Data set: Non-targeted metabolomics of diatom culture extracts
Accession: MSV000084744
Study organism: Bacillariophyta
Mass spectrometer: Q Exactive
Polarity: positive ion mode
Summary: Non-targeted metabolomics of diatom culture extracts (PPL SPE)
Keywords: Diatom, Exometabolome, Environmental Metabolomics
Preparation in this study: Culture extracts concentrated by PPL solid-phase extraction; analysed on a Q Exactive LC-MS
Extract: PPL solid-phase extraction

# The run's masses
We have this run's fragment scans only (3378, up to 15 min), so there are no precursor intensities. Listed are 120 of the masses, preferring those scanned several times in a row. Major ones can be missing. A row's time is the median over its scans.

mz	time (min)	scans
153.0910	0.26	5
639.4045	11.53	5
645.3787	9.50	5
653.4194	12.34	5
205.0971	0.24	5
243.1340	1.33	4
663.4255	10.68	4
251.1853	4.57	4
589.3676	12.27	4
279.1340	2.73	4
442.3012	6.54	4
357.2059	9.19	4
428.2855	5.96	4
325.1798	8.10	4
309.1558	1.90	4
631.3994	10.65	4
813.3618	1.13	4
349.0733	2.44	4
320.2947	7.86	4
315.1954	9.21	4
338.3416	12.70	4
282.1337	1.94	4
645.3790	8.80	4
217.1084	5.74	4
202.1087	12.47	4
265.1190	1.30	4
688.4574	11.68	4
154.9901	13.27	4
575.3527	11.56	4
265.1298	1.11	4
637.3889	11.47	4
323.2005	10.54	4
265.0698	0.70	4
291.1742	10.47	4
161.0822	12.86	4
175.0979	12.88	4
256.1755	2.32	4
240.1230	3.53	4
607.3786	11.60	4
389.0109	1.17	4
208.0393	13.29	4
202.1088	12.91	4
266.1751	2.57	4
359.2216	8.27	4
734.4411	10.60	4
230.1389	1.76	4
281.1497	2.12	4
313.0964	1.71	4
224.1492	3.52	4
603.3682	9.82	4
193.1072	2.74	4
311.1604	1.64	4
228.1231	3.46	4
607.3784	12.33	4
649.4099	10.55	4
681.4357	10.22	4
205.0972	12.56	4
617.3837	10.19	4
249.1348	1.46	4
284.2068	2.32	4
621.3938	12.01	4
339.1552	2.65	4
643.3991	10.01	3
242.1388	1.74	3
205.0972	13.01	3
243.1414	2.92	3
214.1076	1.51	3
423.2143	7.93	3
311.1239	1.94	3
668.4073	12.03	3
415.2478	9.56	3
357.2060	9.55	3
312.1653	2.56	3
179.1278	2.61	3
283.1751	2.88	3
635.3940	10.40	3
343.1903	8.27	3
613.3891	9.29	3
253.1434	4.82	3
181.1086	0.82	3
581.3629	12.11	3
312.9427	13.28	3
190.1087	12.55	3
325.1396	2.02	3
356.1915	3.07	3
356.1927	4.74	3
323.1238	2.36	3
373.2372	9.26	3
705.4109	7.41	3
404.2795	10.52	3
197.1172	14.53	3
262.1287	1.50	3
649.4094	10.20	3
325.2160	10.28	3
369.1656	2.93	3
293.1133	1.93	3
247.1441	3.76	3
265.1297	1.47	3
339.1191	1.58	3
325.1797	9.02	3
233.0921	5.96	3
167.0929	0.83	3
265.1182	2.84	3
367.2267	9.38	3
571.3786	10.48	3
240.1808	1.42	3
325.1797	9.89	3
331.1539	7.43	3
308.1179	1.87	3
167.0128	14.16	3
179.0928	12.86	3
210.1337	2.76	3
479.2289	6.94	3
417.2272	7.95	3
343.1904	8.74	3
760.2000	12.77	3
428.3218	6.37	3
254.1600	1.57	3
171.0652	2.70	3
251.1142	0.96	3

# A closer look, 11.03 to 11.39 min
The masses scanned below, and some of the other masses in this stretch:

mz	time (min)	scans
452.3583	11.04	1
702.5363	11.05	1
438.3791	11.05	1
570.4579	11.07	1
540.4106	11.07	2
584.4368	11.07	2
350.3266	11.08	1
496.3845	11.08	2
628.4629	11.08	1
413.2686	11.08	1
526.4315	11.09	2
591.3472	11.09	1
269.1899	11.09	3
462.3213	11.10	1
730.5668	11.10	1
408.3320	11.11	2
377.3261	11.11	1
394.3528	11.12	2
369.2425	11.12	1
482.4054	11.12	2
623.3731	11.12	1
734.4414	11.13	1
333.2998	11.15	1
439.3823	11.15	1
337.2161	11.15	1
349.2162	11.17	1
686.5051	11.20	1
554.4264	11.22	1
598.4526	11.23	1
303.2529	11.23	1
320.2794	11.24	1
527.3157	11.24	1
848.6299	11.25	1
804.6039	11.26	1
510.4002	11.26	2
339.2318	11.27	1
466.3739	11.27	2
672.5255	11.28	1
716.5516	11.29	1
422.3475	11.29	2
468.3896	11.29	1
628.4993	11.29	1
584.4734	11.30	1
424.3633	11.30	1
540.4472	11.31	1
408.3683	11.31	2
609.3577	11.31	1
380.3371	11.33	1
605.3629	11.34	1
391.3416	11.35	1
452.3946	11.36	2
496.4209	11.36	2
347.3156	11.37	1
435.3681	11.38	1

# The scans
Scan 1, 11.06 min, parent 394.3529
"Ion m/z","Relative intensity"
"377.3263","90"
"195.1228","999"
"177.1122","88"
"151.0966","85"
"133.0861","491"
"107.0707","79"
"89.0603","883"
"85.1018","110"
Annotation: C21H48NO5+; most likely C21H44O5 as [M+NH4]+. No structure assigned. Estimated probability 0.97. Likely class: Organooxygen compounds.
Assigned peaks:
- 85.1018 C6H13+
- 107.0707 C4H11O3+
- 151.0966 C6H15O4+
- 195.1228 C8H19O5+ loss of C13H29N
- 377.3263 C21H45O5+ loss of NH3
Chance of each structure for C21H44O5 [M+NH4]+:
- 0.13 2-[2-[2-(2-tridecoxyethoxy)ethoxy]ethoxy]ethanol, CCCCCCCCCCCCCOCCOCCOCCOCCO
- 0.06 2-[2-[2-(2-tridecan-7-yloxyethoxy)ethoxy]ethoxy]ethanol, CCCCCCC(CCCCCC)OCCOCCOCCOCCO
- 0.04 CCCCCCCCCCCC(C)OCCOCCOCCOCCO (in silico)
- 0.77 none of these

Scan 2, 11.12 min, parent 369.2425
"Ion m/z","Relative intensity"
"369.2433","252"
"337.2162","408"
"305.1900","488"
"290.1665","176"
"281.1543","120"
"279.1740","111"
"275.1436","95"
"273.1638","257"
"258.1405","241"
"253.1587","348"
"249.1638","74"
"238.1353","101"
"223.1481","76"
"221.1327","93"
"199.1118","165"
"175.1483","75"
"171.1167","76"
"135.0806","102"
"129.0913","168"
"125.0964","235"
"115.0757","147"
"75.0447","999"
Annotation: Tentative composition C24H33O3+. Estimated probability 0.84.
Assigned peaks:
- 75.0447 C3H7O2+
- 115.0757 C6H11O2+
- 125.0964 C8H13O+
- 129.0913 C7H13O2+
- 171.1167 C13H15+ loss of C11H18O3
- 175.1483 C13H19+ loss of C11H14O3
- 199.1118 C14H15O+ loss of C10H18O2
- 221.1327 C17H17+ loss of C7H16O3
- 223.1481 C17H19+ loss of C7H14O3
- 238.1353 C17H18O+•
- 249.1638 C19H21+ loss of C5H12O3
- 253.1587 C18H21O+ loss of C6H12O2
- 273.1638 C21H21+
- 279.1740 C20H23O+ loss of C4H10O2
- 281.1543 C19H21O2+ loss of C5H12O
- 290.1665 C21H22O+•
- 305.1900 C22H25O+
- 337.2162 C23H29O2+ loss of CH4O
- 369.2433 C24H33O3+ (precursor)

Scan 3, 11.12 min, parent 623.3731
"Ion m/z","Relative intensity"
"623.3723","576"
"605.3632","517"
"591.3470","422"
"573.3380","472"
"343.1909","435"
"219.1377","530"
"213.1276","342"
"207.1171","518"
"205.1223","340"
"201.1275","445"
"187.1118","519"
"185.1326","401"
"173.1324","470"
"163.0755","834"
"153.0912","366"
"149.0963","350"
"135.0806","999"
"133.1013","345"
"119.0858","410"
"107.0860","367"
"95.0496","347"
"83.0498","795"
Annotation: Precursor loses H2O to 605.3632, CH4O to 591.3470. Small ions: 173.1324 C13H17+, 153.0912 C9H13O2+, 119.0858 C9H11+, 107.0860 C8H11+, 95.0496 C6H7O+.

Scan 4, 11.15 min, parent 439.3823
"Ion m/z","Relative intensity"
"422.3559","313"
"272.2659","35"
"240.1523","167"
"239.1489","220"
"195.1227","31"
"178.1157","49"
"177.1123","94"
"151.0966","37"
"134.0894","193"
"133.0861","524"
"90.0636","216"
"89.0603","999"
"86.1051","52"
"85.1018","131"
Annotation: Precursor loses NH3 to 422.3559. Small ions: 89.0603 C4H9O2+. Commonly read as 89.0603 (polyethylene glycol unit), though other structures fit.

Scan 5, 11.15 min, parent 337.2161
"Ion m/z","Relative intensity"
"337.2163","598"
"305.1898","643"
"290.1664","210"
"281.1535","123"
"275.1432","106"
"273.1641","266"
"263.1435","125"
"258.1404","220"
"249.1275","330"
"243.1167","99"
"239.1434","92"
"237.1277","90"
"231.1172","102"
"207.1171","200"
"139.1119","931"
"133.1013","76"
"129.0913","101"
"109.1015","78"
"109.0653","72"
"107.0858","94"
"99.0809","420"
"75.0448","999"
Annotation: C23H29O2+; most likely C23H28O2 as [M+H]+. No structure assigned. Estimated probability 0.70.
Assigned peaks:
- 75.0448 C3H7O2+
- 99.0809 C6H11O+
- 107.0858 C8H11+
- 109.0653 C7H9O+
- 109.1015 C8H13+
- 129.0913 C7H13O2+
- 139.1119 C9H15O+ loss of C14H14O
- 207.1171 C16H15+ loss of C7H14O2
- 237.1277 C17H17O+ loss of C6H12O
- 239.1434 C17H19O+ loss of C6H10O
- 249.1275 C18H17O+ loss of C5H12O
- 258.1404 C20H18+•
- 263.1435 C19H19O+ loss of C4H10O
- 273.1641 C21H21+
- 275.1432 C20H19O+
- 281.1535 C19H21O2+ loss of C4H8
- 290.1664 C21H22O+•
- 305.1898 C22H25O+ loss of CH4O
- 337.2163 C23H29O2+ (precursor)

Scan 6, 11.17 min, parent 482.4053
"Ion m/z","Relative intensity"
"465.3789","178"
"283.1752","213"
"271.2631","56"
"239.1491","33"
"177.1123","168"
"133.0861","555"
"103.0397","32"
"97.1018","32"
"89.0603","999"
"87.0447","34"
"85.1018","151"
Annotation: C25H56NO7+; most likely C25H52O7 as [M+NH4]+. No structure assigned. Estimated probability 0.99. Likely class: Organooxygen compounds.
Assigned peaks:
- 85.1018 C6H13+
- 283.1752 C12H27O7+ loss of C13H29N
- 465.3789 C25H53O7+ loss of NH3

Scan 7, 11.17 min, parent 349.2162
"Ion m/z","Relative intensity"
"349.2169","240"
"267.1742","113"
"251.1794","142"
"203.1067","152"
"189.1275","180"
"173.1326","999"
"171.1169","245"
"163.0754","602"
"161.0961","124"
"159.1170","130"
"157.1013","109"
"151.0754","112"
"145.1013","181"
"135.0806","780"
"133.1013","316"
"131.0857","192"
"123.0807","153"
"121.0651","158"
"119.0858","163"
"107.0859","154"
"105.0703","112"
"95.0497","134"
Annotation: Tentative composition C24H29O2+. This scan alone may not settle the call. Estimated probability 0.87.
Assigned peaks:
- 95.0497 C6H7O+
- 105.0703 C8H9+
- 107.0859 C8H11+
- 119.0858 C9H11+
- 121.0651 C8H9O+
- 131.0857 C10H11+
- 151.0754 C9H11O2+ loss of C15H18
- 157.1013 C12H13+ loss of C12H16O2
- 159.1170 C12H15+ loss of C12H14O2
- 161.0961 C11H13O+ loss of C13H16O
- 163.0754 C10H11O2+ loss of C14H18
- 171.1169 C13H15+ loss of C11H14O2
- 173.1326 C13H17+ loss of C11H12O2
- 189.1275 C13H17O+ loss of C11H12O
- 203.1067 C13H15O2+ loss of C11H14
- 251.1794 C19H23+ loss of C5H6O2
- 267.1742 C19H23O+ loss of C5H6O
- 349.2169 C24H29O2+ (precursor)

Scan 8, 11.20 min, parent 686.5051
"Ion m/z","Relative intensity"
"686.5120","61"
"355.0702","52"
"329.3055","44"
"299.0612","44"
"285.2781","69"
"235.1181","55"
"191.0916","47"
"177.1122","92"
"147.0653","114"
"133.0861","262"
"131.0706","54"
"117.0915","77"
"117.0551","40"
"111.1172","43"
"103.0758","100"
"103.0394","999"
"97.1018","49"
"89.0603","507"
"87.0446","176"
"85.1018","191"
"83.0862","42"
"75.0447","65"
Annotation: C34H72NO12+; most likely C34H68O12 as [M+NH4]+. No structure assigned. Estimated probability 0.91. Likely class: Carboxylic acids and derivatives.
Assigned peaks:
- 75.0447 C3H7O2+
- 83.0862 C6H11+
- 85.1018 C6H13+
- 87.0446 C4H7O2+
- 89.0603 C4H9O2+
- 97.1018 C7H13+
- 103.0394 C4H7O3+
- 103.0758 C5H11O2+
- 111.1172 C8H15+
- 117.0551 C5H9O3+
- 117.0915 C6H13O2+
- 131.0706 C6H11O3+
- 147.0653 C6H11O4+
- 177.1122 C8H17O4+
- 191.0916 C8H15O5+
- 235.1181 C10H19O6+
- 285.2781 C18H37O2+
- 299.0612 C9H15O11+
- 329.3055 C20H41O3+
- 686.5120 C34H72NO12+ (precursor)
Chance of each structure for C34H68O12 [M+NH4]+:
- 0.43 CCCCCCCCCCCCCCOCCOCCOCCOCCOCCOCCOCCOCCOCCOCC(=O)O
- 0.57 none of these

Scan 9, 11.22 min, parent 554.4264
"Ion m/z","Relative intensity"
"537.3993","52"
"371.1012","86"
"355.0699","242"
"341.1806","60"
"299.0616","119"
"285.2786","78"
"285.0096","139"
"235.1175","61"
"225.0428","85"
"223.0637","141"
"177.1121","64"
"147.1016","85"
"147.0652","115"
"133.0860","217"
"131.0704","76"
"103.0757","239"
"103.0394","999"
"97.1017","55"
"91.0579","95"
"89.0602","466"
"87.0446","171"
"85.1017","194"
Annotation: Tentatively CCCCCCCCCCCCCCOCCOCCOCCOCCOCCOCCOCC(=O)O or a related isomer (C28H56O9, [M+NH4]+). Estimated probability 0.70.
Assigned peaks:
- 85.1017 C6H13+
- 87.0446 C4H7O2+
- 89.0602 C4H9O2+
- 97.1017 C7H13+
- 103.0394 C4H7O3+
- 103.0757 C5H11O2+
- 131.0704 C6H11O3+
- 147.0652 C6H11O4+
- 147.1016 C7H15O3+
- 177.1121 C8H17O4+
- 235.1175 C10H19O6+
- 285.2786 C18H37O2+
- 341.1806 C14H29O9+
- 537.3993 C28H57O9+ loss of NH3

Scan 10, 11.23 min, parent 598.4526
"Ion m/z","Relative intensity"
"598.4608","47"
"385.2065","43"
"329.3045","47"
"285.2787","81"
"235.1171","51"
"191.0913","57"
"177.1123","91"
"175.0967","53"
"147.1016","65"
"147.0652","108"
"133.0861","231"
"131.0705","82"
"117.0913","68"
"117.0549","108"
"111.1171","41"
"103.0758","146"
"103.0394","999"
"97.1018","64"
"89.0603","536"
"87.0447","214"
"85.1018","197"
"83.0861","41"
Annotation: Tentatively CCCCCCCCCCCCCCOCCOCCOCCOCCOCCOCCOCCOCC(=O)O or a related isomer (C30H60O10, [M+NH4]+). Estimated probability 0.61.
Assigned peaks:
- 83.0861 C6H11+
- 85.1018 C6H13+
- 87.0447 C4H7O2+
- 89.0603 C4H9O2+
- 97.1018 C7H13+
- 103.0394 C4H7O3+
- 103.0758 C5H11O2+
- 111.1171 C8H15+
- 117.0549 C5H9O3+
- 117.0913 C6H13O2+
- 131.0705 C6H11O3+
- 147.0652 C6H11O4+
- 147.1016 C7H15O3+
- 175.0967 C8H15O4+
- 177.1123 C8H17O4+
- 191.0913 C8H15O5+
- 235.1171 C10H19O6+
- 285.2787 C18H37O2+
- 329.3045 C20H41O3+
- 385.2065 C16H33O10+

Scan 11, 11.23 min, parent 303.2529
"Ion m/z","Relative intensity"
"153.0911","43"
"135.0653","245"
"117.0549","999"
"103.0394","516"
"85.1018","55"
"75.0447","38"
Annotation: C17H35O4+; most likely C17H34O4 as [M+H]+. No structure assigned. Estimated probability 0.98.
Assigned peaks:
- 85.1018 C6H13+
- 103.0394 C4H7O3+
- 117.0549 C5H9O3+ loss of C12H26O
- 153.0911 C9H13O2+

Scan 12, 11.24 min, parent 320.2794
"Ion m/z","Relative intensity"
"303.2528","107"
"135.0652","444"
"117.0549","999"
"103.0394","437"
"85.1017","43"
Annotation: Comes out with scan 11, and the two masses fit one molecule, C17H34O4, as [M+H]+ there and [M+NH4]+ here. Tentatively methyl 2-(2-dodecoxyethoxy)acetate, CCCCCCCCCCCCOCCOCC(=O)OC or a related isomer (C17H34O4, [M+NH4]+). Estimated probability 0.50.
Assigned peaks:
- 85.1017 C6H13+
- 103.0394 C4H7O3+
- 117.0549 C5H9O3+
- 303.2528 C17H35O4+ loss of NH3
Chance of each structure for C17H34O4 [M+NH4]+:
- 0.42 methyl 2-(2-dodecoxyethoxy)acetate, CCCCCCCCCCCCOCCOCC(=O)OC
- 0.58 none of these

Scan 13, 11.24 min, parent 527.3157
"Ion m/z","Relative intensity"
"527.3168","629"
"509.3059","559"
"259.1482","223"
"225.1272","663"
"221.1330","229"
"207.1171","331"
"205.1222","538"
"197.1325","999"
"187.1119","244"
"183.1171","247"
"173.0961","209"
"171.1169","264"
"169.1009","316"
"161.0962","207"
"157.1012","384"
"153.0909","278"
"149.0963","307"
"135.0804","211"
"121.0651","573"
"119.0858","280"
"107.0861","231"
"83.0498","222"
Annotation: Level 4: C35H43O4+.
Assigned peaks:
- 83.0498 C5H7O+
- 107.0861 C8H11+
- 119.0858 C9H11+
- 121.0651 C8H9O+
- 153.0909 C9H13O2+
- 157.1012 C12H13+
- 161.0962 C11H13O+
- 169.1009 C13H13+
- 171.1169 C13H15+
- 173.0961 C12H13O+
- 183.1171 C14H15+
- 187.1119 C13H15O+
- 197.1325 C15H17+
- 205.1222 C13H17O2+
- 207.1171 C16H15+
- 221.1330 C17H17+
- 225.1272 C16H17O+
- 259.1482 C20H19+
- 509.3059 C35H41O3+ loss of H2O
- 527.3168 C35H43O4+ (precursor)

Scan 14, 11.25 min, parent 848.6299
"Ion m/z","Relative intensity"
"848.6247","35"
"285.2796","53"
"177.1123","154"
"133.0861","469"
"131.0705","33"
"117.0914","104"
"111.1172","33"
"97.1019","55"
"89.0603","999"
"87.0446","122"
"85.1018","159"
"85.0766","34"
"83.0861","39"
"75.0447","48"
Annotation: C42H90NO15+; most likely C42H86O15 as [M+NH4]+. No structure assigned. Estimated probability 0.77. Likely class: Organooxygen compounds.
Assigned peaks:
- 75.0447 C3H7O2+
- 85.1018 C6H13+
- 87.0446 C4H7O2+
- 89.0603 C4H9O2+
- 97.1019 C7H13+
- 117.0914 C6H13O2+
- 177.1123 C8H17O4+
- 285.2796 C18H37O2+
- 848.6247 C42H90NO15+ (precursor)
Chance of each structure for C42H86O15 [M+NH4]+:
- 0.47 CCCCCCCCCCCCCCOCCOCCOCCOCCOCCOCCOCCOCCOCCOCCOCCOCCOCCOCCO
- 0.53 none of these

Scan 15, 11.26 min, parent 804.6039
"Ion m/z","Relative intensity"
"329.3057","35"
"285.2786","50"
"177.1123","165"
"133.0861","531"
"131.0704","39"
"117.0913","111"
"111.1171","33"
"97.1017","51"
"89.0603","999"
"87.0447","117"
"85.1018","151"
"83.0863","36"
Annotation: C40H86NO14+; most likely C40H82O14 as [M+NH4]+. No structure assigned. Estimated probability 0.93. Likely class: Organooxygen compounds.
Assigned peaks:
- 85.1018 C6H13+
- 87.0447 C4H7O2+
- 89.0603 C4H9O2+
- 97.1017 C7H13+
- 117.0913 C6H13O2+
- 177.1123 C8H17O4+
- 285.2786 C18H37O2+
Chance of each structure for C40H82O14 [M+NH4]+:
- 0.49 CCCCCCCCCCCCCCOCCOCCOCCOCCOCCOCCOCCOCCOCCOCCOCCOCCOCCO
- 0.51 none of these

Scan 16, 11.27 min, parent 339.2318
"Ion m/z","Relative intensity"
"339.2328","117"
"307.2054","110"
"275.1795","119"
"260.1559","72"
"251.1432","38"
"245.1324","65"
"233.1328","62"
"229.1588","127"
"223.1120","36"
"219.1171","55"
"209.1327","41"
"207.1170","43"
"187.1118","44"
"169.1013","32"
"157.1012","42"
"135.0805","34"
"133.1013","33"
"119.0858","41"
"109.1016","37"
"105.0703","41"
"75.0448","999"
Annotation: Tentative composition C23H31O2+. This ion alone may not settle the call. Estimated probability 0.82.
Assigned peaks:
- 75.0448 C3H7O2+
- 105.0703 C8H9+
- 119.0858 C9H11+
- 157.1012 C12H13+ loss of C11H18O2
- 187.1118 C13H15O+ loss of C10H16O
- 207.1170 C16H15+ loss of C7H16O2
- 209.1327 C16H17+ loss of C7H14O2
- 229.1588 C16H21O+ loss of C7H10O
- 275.1795 C21H23+
- 307.2054 C22H27O+ loss of CH4O
- 339.2328 C23H31O2+ (precursor)

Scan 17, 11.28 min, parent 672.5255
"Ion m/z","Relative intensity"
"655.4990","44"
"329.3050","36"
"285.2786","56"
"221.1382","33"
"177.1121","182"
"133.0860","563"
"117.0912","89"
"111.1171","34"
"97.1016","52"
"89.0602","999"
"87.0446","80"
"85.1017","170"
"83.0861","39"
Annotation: C34H74NO11+; most likely C34H70O11 as [M+NH4]+. No structure assigned. Estimated probability 0.98. Likely class: Organooxygen compounds.
Assigned peaks:
- 85.1017 C6H13+
- 87.0446 C4H7O2+
- 89.0602 C4H9O2+
- 97.1016 C7H13+
- 117.0912 C6H13O2+
- 177.1121 C8H17O4+
- 285.2786 C18H37O2+
- 655.4990 C34H71O11+ loss of NH3
Chance of each structure for C34H70O11 [M+NH4]+:
- 0.50 CCCCCCCCCCCCCCOCCOCCOCCOCCOCCOCCOCCOCCOCCOCCO
- 0.50 none of these

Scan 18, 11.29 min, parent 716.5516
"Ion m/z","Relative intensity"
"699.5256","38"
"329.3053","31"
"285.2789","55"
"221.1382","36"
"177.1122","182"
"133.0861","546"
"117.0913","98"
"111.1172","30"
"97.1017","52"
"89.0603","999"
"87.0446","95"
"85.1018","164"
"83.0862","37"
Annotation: Tentatively CCCCCCCCCCCCCCOCCOCCOCCOCCOCCOCCOCCOCCOCCOCCOCCO or a related isomer (C36H74O12, [M+NH4]+). Estimated probability 0.69. Likely class: Organooxygen compounds.
Assigned peaks:
- 85.1018 C6H13+
- 87.0446 C4H7O2+
- 89.0603 C4H9O2+
- 97.1017 C7H13+
- 117.0913 C6H13O2+
- 177.1122 C8H17O4+
- 285.2789 C18H37O2+

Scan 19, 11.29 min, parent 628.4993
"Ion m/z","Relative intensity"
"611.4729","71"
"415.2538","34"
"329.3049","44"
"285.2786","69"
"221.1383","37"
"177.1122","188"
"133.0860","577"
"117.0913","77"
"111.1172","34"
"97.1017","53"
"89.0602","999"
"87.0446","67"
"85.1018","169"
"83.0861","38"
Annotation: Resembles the [M+NH4]+ spectrum of Polidocanol (CCCCCCCCCCCCOCCOCCOCCOCCOCCOCCOCCOCCOCCO, m/z 600.4681); the precursor differs by +C2H4. So [M+NH4]+ of C32H66O10. Likely change: C2H4 more (chain two carbons longer, or two methyls).
Assigned peaks:
- 83.0861 C6H11+
- 85.1018 C6H13+
- 87.0446 C4H7O2+
- 89.0602 C4H9O2+
- 97.1017 C7H13+
- 111.1172 C8H15+
- 117.0913 C6H13O2+
- 177.1122 C8H17O4+
- 221.1383 C10H21O5+
- 285.2786 C18H37O2+
- 329.3049 C20H41O3+
- 415.2538 C18H39O10+
- 611.4729 C32H67O10+ loss of NH3

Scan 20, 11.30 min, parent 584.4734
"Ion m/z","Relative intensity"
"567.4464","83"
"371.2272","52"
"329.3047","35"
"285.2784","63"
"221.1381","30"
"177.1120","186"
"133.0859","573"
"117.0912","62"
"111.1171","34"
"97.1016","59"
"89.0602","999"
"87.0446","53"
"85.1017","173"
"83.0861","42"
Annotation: Tentatively CCCCCCCCCCCCCCOCCOCCOCCOCCOCCOCCOCCOCCO or a related isomer (C30H62O9, [M+NH4]+). Estimated probability 0.65. Likely class: Organooxygen compounds.
Assigned peaks:
- 83.0861 C6H11+
- 85.1017 C6H13+
- 87.0446 C4H7O2+
- 89.0602 C4H9O2+
- 97.1016 C7H13+
- 117.0912 C6H13O2+
- 177.1120 C8H17O4+
- 285.2784 C18H37O2+
- 371.2272 C16H35O9+
- 567.4464 C30H63O9+ loss of NH3

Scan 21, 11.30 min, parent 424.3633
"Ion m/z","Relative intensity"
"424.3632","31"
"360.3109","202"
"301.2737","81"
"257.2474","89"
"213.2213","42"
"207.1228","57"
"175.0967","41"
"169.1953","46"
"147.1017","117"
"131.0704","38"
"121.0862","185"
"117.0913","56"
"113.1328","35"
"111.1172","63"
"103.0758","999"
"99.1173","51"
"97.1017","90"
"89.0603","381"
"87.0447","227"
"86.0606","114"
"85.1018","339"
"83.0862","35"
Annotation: Composition C22H50NO6+; not identified further. Estimated probability 1.00.
Assigned peaks:
- 85.1018 C6H13+
- 87.0447 C4H7O2+
- 97.1017 C7H13+
- 99.1173 C7H15+
- 103.0758 C5H11O2+
- 111.1172 C8H15+
- 117.0913 C6H13O2+
- 147.1017 C7H15O3+
- 169.1953 C12H25+
- 175.0967 C8H15O4+
- 207.1228 C9H19O5+
- 213.2213 C14H29O+
- 360.3109 C20H42NO4+
- 424.3632 C22H50NO6+ (precursor)

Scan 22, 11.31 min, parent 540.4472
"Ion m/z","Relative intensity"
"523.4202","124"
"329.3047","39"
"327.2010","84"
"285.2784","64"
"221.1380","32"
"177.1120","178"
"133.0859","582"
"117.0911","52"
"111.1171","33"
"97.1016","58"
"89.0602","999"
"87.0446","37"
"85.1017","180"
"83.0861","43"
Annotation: Tentatively CCCCCCCCCCCCCCOCCOCCOCCOCCOCCOCCOCCO or a related isomer (C28H58O8, [M+NH4]+). Estimated probability 0.53. Likely class: Organooxygen compounds.
Assigned peaks:
- 83.0861 C6H11+
- 85.1017 C6H13+
- 97.1016 C7H13+
- 117.0911 C6H13O2+
- 285.2784 C18H37O2+
- 327.2010 C14H31O8+
- 523.4202 C28H59O8+ loss of NH3

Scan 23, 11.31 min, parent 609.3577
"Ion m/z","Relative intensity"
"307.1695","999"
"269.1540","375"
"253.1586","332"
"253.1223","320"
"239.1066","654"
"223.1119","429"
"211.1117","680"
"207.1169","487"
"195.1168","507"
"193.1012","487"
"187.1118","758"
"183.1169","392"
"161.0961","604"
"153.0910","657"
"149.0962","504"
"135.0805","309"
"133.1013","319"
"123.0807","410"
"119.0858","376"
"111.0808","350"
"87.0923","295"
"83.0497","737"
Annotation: Small ions: 119.0858 C9H11+, 111.0808 C7H11O+, 87.0923 C4H11N2+.

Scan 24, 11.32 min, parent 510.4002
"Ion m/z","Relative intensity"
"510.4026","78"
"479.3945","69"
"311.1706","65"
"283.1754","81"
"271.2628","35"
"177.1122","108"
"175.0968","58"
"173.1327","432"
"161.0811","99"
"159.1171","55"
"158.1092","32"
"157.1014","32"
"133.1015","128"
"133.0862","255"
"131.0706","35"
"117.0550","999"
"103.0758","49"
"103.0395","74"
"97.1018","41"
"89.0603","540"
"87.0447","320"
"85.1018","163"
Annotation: C26H56NO8+; most likely C26H52O8 as [M+NH4]+. No structure assigned. Estimated probability 0.94. Likely class: Carboxylic acids and derivatives.
Assigned peaks:
- 85.1018 C6H13+
- 87.0447 C4H7O2+
- 89.0603 C4H9O2+
- 97.1018 C7H13+
- 103.0395 C4H7O3+
- 103.0758 C5H11O2+
- 117.0550 C5H9O3+
- 159.1171 C12H15+
- 161.0811 C7H13O4+
- 173.1327 C13H17+
- 175.0968 C8H15O4+
- 177.1122 C8H17O4+
- 283.1754 C12H27O7+
- 311.1706 C13H27O8+ loss of C13H29N
- 510.4026 C26H56NO8+ (precursor)
Chance of each structure for C26H52O8 [M+NH4]+:
- 0.52 CCCCCCCCCCCCCOCCOCCOCCOCCOCCOCC(=O)OC
- 0.48 none of these

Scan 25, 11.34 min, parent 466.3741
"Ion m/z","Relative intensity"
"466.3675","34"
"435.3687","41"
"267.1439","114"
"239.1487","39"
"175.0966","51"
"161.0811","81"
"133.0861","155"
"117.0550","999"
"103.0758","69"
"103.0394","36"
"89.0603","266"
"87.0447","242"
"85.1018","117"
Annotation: Tentatively CCCCCCCCCCCCCOCCOCCOCCOCCOCC(=O)OC or a related isomer (C24H48O7, [M+NH4]+). Estimated probability 0.61. Likely class: Carboxylic acids and derivatives.
Assigned peaks:
- 85.1018 C6H13+
- 87.0447 C4H7O2+
- 103.0758 C5H11O2+
- 117.0550 C5H9O3+
- 161.0811 C7H13O4+
- 175.0966 C8H15O4+
- 267.1439 C11H23O7+ loss of C13H29N

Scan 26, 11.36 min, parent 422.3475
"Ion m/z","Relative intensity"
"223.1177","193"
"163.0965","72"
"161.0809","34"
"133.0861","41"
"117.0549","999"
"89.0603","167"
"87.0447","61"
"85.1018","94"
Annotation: Tentatively methyl 2-[2-[2-(2-tridecoxyethoxy)ethoxy]ethoxy]acetate, CCCCCCCCCCCCCOCCOCCOCCOCC(=O)OC or a related isomer (C22H44O6, [M+NH4]+). Estimated probability 0.62. Likely class: Carboxylic acids and derivatives.
Assigned peaks:
- 85.1018 C6H13+
- 87.0447 C4H7O2+
- 117.0549 C5H9O3+
- 163.0965 C7H15O4+
- 223.1177 C9H19O6+ loss of C13H29N

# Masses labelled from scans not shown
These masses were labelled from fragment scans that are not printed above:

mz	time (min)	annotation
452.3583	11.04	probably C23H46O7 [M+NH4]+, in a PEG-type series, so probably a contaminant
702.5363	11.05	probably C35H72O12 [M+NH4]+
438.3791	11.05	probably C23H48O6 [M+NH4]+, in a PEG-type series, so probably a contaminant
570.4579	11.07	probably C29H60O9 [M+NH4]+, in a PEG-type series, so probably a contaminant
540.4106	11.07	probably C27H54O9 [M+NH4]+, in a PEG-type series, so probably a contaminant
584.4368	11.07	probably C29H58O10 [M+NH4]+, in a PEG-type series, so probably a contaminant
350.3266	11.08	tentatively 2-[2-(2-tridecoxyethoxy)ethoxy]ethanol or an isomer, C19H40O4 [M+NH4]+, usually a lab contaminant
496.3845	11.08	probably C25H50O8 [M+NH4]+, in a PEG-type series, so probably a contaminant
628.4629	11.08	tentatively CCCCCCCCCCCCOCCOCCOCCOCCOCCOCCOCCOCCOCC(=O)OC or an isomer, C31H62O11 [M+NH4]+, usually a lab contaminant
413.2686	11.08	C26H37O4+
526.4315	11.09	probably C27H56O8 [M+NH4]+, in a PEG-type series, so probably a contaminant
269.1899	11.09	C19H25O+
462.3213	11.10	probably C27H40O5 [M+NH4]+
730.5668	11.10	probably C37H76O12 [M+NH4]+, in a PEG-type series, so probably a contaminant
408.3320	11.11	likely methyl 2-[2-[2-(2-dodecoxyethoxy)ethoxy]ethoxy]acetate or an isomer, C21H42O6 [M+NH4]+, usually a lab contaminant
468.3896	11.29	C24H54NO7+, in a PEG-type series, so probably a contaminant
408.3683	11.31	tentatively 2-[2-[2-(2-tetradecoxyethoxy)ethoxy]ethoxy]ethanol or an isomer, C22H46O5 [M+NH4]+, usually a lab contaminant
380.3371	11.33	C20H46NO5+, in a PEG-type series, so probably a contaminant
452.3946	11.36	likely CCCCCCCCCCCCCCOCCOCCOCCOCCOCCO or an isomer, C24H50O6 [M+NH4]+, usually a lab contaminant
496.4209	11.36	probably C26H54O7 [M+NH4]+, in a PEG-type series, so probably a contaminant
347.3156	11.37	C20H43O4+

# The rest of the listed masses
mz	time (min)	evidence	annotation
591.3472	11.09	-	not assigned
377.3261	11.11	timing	probably [M+H]+ of the molecule that gives 394.3528 (C21H44O5), in a PEG-type series, so probably a contaminant
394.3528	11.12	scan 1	probably C21H44O5 [M+NH4]+, in a PEG-type series, so probably a contaminant
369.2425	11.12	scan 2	tentatively C24H33O3+
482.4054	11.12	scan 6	probably C25H52O7 [M+NH4]+, in a PEG-type series, so probably a contaminant
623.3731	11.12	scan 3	not assigned
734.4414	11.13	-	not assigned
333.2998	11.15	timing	probably [M+H]+ of the molecule that gives 350.3266 (tentatively 2-[2-(2-tridecoxyethoxy)ethoxy]ethanol or an isomer), usually a lab contaminant
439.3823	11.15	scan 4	not assigned
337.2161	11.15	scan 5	probably C23H28O2 [M+H]+
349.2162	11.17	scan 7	tentatively C24H29O2+
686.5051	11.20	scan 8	probably C34H68O12 [M+NH4]+
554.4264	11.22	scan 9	tentatively CCCCCCCCCCCCCCOCCOCCOCCOCCOCCOCCOCC(=O)O or an isomer, C28H56O9 [M+NH4]+, usually a lab contaminant
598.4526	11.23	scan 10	tentatively CCCCCCCCCCCCCCOCCOCCOCCOCCOCCOCCOCCOCC(=O)O or an isomer, C30H60O10 [M+NH4]+, usually a lab contaminant
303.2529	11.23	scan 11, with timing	probably [M+H]+ of the molecule that gives 320.2794 (tentatively methyl 2-(2-dodecoxyethoxy)acetate or an isomer), usually a lab contaminant
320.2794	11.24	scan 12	tentatively methyl 2-(2-dodecoxyethoxy)acetate or an isomer, C17H34O4 [M+NH4]+, usually a lab contaminant
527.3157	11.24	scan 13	C35H43O4+
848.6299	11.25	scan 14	probably C42H86O15 [M+NH4]+
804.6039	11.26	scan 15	probably C40H82O14 [M+NH4]+
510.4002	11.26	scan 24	probably C26H52O8 [M+NH4]+, in a PEG-type series, so probably a contaminant
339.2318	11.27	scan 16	tentatively C23H31O2+
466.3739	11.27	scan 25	tentatively CCCCCCCCCCCCCOCCOCCOCCOCCOCC(=O)OC or an isomer, C24H48O7 [M+NH4]+, usually a lab contaminant
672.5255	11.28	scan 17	probably C34H70O11 [M+NH4]+, in a PEG-type series, so probably a contaminant
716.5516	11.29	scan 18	tentatively CCCCCCCCCCCCCCOCCOCCOCCOCCOCCOCCOCCOCCOCCOCCOCCO or an isomer, C36H74O12 [M+NH4]+, usually a lab contaminant
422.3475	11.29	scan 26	tentatively methyl 2-[2-[2-(2-tridecoxyethoxy)ethoxy]ethoxy]acetate or an isomer, C22H44O6 [M+NH4]+, usually a lab contaminant
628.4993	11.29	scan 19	probably C32H66O10 [M+NH4]+, in a PEG-type series, so probably a contaminant
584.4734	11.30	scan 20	tentatively CCCCCCCCCCCCCCOCCOCCOCCOCCOCCOCCOCCOCCO or an isomer, C30H62O9 [M+NH4]+, usually a lab contaminant
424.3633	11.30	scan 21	C22H50NO6+, in a PEG-type series, so probably a contaminant
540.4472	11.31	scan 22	tentatively CCCCCCCCCCCCCCOCCOCCOCCOCCOCCOCCOCCO or an isomer, C28H58O8 [M+NH4]+, usually a lab contaminant
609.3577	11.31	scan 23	not assigned
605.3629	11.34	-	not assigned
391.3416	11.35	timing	probably [M+H]+ of the molecule that gives 408.3683 (C22H46O5), usually a lab contaminant
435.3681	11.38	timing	probably [M+H]+ of the molecule that gives 452.3946 (likely CCCCCCCCCCCCCCOCCOCCOCCOCCOCCO or an isomer), usually a lab contaminant

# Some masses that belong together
- At 11.08 min, 2 masses probably come from one molecule, tentatively 2-[2-(2-tridecoxyethoxy)ethoxy]ethanol or an isomer (C19H40O4), usually a lab contaminant: 350.3266 [M+NH4]+ and 333.2998 [M+H]+.
- At 11.12 min, 2 masses probably come from one molecule, C21H44O5, in a PEG-type series, so probably a contaminant: 394.3528 [M+NH4]+ and 377.3261 [M+H]+.
- At 11.24 min, 2 masses probably come from one molecule, tentatively methyl 2-(2-dodecoxyethoxy)acetate or an isomer (C17H34O4), usually a lab contaminant: 320.2794 [M+NH4]+ and 303.2529 [M+H]+.
- At 11.31 min, 2 masses probably come from one molecule, tentatively 2-[2-[2-(2-tetradecoxyethoxy)ethoxy]ethoxy]ethanol or an isomer (C22H46O5), usually a lab contaminant: 408.3683 [M+NH4]+ and 391.3416 [M+H]+.
- At 11.36 min, 2 masses probably come from one molecule, likely CCCCCCCCCCCCCCOCCOCCOCCOCCOCCO or an isomer (C24H50O6), usually a lab contaminant: 452.3946 [M+NH4]+ and 435.3681 [M+H]+.